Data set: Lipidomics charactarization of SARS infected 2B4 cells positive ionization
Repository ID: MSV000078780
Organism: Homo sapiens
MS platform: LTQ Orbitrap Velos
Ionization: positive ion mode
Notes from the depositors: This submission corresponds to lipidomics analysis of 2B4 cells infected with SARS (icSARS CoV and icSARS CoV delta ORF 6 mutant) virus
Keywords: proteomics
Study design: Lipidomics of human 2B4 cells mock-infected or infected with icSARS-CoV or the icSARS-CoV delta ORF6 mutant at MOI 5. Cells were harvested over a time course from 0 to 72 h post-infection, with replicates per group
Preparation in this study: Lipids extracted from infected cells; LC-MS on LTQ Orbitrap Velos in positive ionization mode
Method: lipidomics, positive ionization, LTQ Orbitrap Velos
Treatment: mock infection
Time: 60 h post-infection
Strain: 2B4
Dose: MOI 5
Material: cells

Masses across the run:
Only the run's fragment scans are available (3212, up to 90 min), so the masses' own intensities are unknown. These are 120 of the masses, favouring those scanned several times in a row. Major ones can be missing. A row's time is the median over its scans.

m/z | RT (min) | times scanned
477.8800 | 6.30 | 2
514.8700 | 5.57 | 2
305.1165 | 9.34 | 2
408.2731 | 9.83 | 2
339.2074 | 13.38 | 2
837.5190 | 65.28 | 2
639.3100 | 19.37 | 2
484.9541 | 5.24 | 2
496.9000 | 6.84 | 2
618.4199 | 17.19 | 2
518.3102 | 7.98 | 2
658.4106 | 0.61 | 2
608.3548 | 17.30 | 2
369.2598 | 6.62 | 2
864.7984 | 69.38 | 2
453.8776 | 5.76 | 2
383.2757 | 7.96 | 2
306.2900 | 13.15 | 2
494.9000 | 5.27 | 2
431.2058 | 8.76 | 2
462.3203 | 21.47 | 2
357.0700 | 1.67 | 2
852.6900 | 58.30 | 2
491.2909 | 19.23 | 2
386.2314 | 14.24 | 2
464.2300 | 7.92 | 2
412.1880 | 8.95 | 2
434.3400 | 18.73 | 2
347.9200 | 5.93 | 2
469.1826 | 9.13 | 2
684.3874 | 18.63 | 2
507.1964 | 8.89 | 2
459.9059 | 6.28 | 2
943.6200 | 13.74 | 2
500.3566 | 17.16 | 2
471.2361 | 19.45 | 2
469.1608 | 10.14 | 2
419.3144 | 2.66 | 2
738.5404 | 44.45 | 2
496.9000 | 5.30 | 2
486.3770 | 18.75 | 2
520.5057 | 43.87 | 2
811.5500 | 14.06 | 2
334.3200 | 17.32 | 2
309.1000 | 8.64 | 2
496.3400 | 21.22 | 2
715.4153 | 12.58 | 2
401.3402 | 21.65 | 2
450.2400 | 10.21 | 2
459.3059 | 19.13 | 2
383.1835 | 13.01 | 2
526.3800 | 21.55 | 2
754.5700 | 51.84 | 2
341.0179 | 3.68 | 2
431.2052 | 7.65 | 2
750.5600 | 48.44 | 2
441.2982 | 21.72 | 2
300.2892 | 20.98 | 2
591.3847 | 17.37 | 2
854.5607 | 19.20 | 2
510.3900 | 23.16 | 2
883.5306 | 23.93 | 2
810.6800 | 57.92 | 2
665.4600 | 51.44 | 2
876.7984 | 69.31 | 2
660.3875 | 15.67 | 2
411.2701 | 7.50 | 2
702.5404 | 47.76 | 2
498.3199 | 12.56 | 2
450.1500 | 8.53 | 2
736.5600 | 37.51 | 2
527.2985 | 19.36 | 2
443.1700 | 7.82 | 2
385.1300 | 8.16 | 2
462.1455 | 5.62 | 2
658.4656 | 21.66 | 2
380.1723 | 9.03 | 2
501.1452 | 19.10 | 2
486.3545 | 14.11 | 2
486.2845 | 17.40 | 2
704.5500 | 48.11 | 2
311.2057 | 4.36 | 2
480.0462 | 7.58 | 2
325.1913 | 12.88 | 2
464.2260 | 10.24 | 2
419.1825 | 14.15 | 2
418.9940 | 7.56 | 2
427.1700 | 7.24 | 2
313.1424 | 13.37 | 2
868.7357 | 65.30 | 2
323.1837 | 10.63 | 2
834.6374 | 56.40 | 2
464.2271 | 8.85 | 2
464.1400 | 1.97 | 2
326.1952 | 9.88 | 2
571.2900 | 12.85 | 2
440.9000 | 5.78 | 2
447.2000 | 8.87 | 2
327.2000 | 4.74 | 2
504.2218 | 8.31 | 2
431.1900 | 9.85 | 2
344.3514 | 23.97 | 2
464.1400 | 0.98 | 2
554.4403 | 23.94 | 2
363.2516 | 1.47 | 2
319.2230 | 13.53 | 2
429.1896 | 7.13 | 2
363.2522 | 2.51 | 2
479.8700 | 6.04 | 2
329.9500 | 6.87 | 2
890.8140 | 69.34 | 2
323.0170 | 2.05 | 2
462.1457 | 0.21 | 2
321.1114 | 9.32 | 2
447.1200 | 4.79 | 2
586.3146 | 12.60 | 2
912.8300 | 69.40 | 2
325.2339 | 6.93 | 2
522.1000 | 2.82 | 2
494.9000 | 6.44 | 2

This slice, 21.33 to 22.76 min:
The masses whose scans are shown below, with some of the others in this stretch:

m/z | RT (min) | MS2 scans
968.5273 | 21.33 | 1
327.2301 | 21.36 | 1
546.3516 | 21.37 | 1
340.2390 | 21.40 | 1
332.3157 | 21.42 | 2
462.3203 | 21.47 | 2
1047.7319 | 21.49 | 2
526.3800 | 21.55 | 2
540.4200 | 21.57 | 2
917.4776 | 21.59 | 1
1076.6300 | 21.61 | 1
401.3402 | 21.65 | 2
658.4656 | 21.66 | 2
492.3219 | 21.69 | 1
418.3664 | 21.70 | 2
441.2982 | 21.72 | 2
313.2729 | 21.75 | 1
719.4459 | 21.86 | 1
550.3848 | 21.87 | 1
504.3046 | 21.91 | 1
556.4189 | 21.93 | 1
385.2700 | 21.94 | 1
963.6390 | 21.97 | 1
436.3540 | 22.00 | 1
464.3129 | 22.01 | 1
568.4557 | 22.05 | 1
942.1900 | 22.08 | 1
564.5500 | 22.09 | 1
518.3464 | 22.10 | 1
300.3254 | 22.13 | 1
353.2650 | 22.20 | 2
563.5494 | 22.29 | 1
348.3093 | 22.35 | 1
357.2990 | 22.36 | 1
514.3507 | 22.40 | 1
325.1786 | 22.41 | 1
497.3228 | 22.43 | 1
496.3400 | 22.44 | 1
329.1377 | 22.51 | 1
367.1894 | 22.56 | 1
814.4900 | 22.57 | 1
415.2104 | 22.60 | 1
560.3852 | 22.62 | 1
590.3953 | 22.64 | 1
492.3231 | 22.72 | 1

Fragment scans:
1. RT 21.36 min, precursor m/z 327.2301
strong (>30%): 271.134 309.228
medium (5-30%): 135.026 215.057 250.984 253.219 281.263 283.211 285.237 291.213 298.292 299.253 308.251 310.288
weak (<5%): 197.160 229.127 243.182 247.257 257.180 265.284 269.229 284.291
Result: Ion formula C22H31O2+; adduct and structure open. This scan alone may not settle the call. Some main peaks are unassigned, so the spectrum may be mixed.

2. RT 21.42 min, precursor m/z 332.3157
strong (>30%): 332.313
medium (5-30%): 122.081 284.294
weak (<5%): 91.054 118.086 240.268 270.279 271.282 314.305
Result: Ion formula probably C19H42NO3+.
Assigned peaks:
- 332.313 C19H42NO3+ (precursor)
- 314.305 C19H40NO2+ loss of H2O
- 284.294 C18H38NO+ loss of CH4O2
- 240.268 C16H34N+ loss of C3H8O3
- 122.081 C4H12NO3+
- 118.086 C5H12NO2+
- 91.054 C7H7+

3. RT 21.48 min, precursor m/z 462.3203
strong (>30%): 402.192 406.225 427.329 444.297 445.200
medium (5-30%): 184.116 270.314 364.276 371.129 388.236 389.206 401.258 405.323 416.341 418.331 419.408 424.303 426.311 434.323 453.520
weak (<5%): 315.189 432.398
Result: Ion formula probably C27H44NO5+. This scan alone may not settle the call. Some main peaks are unassigned, so the spectrum may be mixed.

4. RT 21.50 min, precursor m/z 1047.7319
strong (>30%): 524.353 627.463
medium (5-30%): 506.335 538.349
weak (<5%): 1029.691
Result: Ion formula C52H109N2O14P2+; adduct and structure open. This scan alone may not settle the call. Some main peaks are unassigned, so the spectrum may be mixed.

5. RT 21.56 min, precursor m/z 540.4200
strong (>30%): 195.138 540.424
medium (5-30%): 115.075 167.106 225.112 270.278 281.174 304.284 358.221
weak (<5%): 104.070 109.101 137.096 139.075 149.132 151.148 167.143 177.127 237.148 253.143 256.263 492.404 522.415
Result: Ion formula probably C31H58NO6+.
Assigned peaks:
- 540.424 C31H58NO6+ (precursor)
- 522.415 C31H56NO5+ loss of H2O
- 492.404 C30H54NO4+ loss of CH4O2
- 358.221 C18H32NO6+
- 304.284 C17H38NO3+
- 281.174 C16H25O4+
- 270.278 C17H36NO+
- 256.263 C16H34NO+
- 253.143 C14H21O4+
- 237.148 C14H21O3+
- 225.112 C12H17O4+
- 195.138 C12H19O2+
- 177.127 C12H17O+
- 167.106 C10H15O2+
- 151.148 C11H19+
- 149.132 C11H17+
- 139.075 C8H11O2+
- 137.096 C9H13O+
- 115.075 C6H11O2+
- 109.101 C8H13+
- 104.070 C4H10NO2+

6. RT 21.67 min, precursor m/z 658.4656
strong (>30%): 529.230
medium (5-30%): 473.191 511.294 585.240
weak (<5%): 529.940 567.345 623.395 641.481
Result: Ion formula C39H64NO7+; adduct and structure open. This scan alone may not settle the call. Some main peaks are unassigned, so the spectrum may be mixed.

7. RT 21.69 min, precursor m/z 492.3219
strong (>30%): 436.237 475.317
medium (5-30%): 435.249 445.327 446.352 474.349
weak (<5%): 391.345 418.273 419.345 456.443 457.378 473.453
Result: Ion formula probably C28H47NO4P+. This ion alone may not settle the call.

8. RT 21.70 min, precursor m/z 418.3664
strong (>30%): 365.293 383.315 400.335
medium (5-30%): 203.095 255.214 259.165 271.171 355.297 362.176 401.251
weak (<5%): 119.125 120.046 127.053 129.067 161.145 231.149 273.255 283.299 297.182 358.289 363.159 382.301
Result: Ion formula probably C27H48NO2+.

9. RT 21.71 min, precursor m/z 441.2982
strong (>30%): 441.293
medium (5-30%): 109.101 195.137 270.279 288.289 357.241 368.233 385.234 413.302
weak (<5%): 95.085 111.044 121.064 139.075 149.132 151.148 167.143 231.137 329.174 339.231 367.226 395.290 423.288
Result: Precursor loses H2O to 423.288, CO to 413.302, C4H8 to 385.234. Tentative formulas, best first: C23H41N2O6+, score 0.25.

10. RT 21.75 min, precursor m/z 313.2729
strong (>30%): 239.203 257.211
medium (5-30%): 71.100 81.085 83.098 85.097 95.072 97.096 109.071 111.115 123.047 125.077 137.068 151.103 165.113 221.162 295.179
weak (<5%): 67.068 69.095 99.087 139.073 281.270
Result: Ion formula probably C19H37O3+.
Assigned peaks:
- 257.211 C15H29O3+ loss of C4H8
- 239.203 C15H27O2+ loss of C4H10O

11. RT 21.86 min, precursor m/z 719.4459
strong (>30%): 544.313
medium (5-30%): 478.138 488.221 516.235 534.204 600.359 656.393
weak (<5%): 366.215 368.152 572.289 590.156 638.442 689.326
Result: No confident match or formula.

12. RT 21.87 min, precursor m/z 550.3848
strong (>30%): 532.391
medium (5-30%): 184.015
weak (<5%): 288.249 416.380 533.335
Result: Ion formula probably C28H57NO7P+. Some main peaks are unassigned, so the spectrum may be mixed.

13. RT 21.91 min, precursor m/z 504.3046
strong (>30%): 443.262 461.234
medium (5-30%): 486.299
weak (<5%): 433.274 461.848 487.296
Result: Ion formula probably C23H48NNaO7P+. This scan alone may not settle the call. Some main peaks are unassigned, so the spectrum may be mixed.

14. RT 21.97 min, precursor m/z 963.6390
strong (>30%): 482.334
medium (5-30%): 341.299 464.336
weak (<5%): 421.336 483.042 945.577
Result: Ion formula C46H97N2O14P2+; adduct and structure open. This scan alone may not settle the call.

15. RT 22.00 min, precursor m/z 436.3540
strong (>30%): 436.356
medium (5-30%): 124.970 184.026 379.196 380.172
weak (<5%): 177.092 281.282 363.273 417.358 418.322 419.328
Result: Ion formula probably C23H51NO4P+. This scan alone may not settle the call.

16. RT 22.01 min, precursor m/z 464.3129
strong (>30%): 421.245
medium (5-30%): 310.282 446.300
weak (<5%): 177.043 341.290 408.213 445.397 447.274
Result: Ion formula probably C23H47NO6P+. This scan alone may not settle the call. Some main peaks are unassigned, so the spectrum may be mixed.

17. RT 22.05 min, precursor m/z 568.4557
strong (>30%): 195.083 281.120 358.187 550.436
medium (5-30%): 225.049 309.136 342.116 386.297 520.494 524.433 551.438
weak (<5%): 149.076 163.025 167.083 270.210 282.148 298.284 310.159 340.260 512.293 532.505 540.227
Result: Ion formula probably C33H62NO6+. This scan alone may not settle the call.

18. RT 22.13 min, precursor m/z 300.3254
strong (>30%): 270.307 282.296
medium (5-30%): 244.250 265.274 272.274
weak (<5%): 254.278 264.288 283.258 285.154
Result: Ion formula probably C19H42NO+. This scan alone may not settle the call. Some main peaks are unassigned, so the spectrum may be mixed.

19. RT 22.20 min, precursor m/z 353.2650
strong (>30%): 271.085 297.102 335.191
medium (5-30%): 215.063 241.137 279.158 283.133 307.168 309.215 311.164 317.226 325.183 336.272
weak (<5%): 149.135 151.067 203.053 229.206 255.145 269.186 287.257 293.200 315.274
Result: Ion formula probably C19H38NaO4+. This ion alone may not settle the call. Some main peaks are unassigned, so the spectrum may be mixed.

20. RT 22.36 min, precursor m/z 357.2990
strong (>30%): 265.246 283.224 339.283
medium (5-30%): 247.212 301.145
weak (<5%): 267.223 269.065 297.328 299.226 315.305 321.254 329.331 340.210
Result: Ion formula probably C21H41O4+.

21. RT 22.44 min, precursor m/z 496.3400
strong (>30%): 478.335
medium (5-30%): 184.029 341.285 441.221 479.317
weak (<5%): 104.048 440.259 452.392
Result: Ion formula C24H51NO7P+; adduct and structure open. This scan alone may not settle the call.

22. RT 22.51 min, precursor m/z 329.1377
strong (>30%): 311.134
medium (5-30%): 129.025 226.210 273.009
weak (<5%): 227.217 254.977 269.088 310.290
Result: Ion formula probably C19H21O5+. This scan alone may not settle the call. Some main peaks are unassigned, so the spectrum may be mixed.

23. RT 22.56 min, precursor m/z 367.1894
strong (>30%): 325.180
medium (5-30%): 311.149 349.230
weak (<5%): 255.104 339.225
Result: Ion formula probably C23H27O4+. This scan alone may not settle the call.
Assigned peaks:
- 325.180 C21H25O3+ loss of C2H2O

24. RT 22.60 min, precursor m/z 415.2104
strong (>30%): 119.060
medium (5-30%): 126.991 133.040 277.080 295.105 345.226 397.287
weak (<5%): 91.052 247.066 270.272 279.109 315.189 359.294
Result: Ion formula probably C24H31O6+. This scan alone may not settle the call. Some main peaks are unassigned, so the spectrum may be mixed.

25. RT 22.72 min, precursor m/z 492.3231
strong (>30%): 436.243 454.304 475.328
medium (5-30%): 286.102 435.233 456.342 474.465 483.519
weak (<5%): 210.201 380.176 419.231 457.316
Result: Ion formula probably C28H47NO4P+. This ion alone may not settle the call. Some main peaks are unassigned, so the spectrum may be mixed.

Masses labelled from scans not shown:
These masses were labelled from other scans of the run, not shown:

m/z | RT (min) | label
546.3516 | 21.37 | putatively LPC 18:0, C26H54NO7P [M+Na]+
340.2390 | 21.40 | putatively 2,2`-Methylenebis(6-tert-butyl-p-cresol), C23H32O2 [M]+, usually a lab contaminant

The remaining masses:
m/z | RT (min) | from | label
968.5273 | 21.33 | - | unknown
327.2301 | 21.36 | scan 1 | probably C22H31O2+ (the spectrum may be mixed)
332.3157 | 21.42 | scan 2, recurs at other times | tentatively C19H42NO3+ (perhaps background, or a peak's tail)
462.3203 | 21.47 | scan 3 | tentatively C27H44NO5+ (the spectrum may be mixed)
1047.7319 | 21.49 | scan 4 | probably C52H109N2O14P2+ (the spectrum may be mixed)
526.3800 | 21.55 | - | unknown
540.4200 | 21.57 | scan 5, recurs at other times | tentatively C31H58NO6+ (perhaps background, or a peak's tail)
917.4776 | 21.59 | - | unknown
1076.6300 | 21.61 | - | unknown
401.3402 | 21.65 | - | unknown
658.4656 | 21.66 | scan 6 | probably C39H64NO7+ (the spectrum may be mixed)
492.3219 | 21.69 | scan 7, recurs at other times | tentatively C28H47NO4P+ (perhaps background, or a peak's tail)
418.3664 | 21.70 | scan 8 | tentatively C27H48NO2+
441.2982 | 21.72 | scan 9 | unknown
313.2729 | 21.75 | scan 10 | tentatively C19H37O3+
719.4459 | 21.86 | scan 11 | unknown
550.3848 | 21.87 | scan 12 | tentatively C28H57NO7P+ (the spectrum may be mixed)
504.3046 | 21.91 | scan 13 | tentatively C23H48NNaO7P+ (the spectrum may be mixed)
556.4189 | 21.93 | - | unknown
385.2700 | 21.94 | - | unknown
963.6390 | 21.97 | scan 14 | probably C46H97N2O14P2+
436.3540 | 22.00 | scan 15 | tentatively C23H51NO4P+
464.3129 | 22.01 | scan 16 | tentatively C23H47NO6P+ (the spectrum may be mixed)
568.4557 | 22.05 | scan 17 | tentatively C33H62NO6+
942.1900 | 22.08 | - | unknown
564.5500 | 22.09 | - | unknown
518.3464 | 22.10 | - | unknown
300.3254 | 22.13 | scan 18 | tentatively C19H42NO+ (the spectrum may be mixed)
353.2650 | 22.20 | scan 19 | tentatively C19H38NaO4+ (the spectrum may be mixed)
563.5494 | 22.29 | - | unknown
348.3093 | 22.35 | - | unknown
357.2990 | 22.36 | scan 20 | tentatively C21H41O4+
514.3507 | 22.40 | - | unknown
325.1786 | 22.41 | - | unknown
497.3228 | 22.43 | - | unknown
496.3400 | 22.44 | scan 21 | probably C24H51NO7P+
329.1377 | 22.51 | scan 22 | tentatively C19H21O5+ (the spectrum may be mixed)
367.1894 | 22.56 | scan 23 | tentatively C23H27O4+
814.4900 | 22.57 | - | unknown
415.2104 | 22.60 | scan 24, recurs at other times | tentatively C24H31O6+ (the spectrum may be mixed) (perhaps background, or a peak's tail)
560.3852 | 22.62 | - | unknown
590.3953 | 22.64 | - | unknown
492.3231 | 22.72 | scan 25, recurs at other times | tentatively C28H47NO4P+ (the spectrum may be mixed) (perhaps background, or a peak's tail)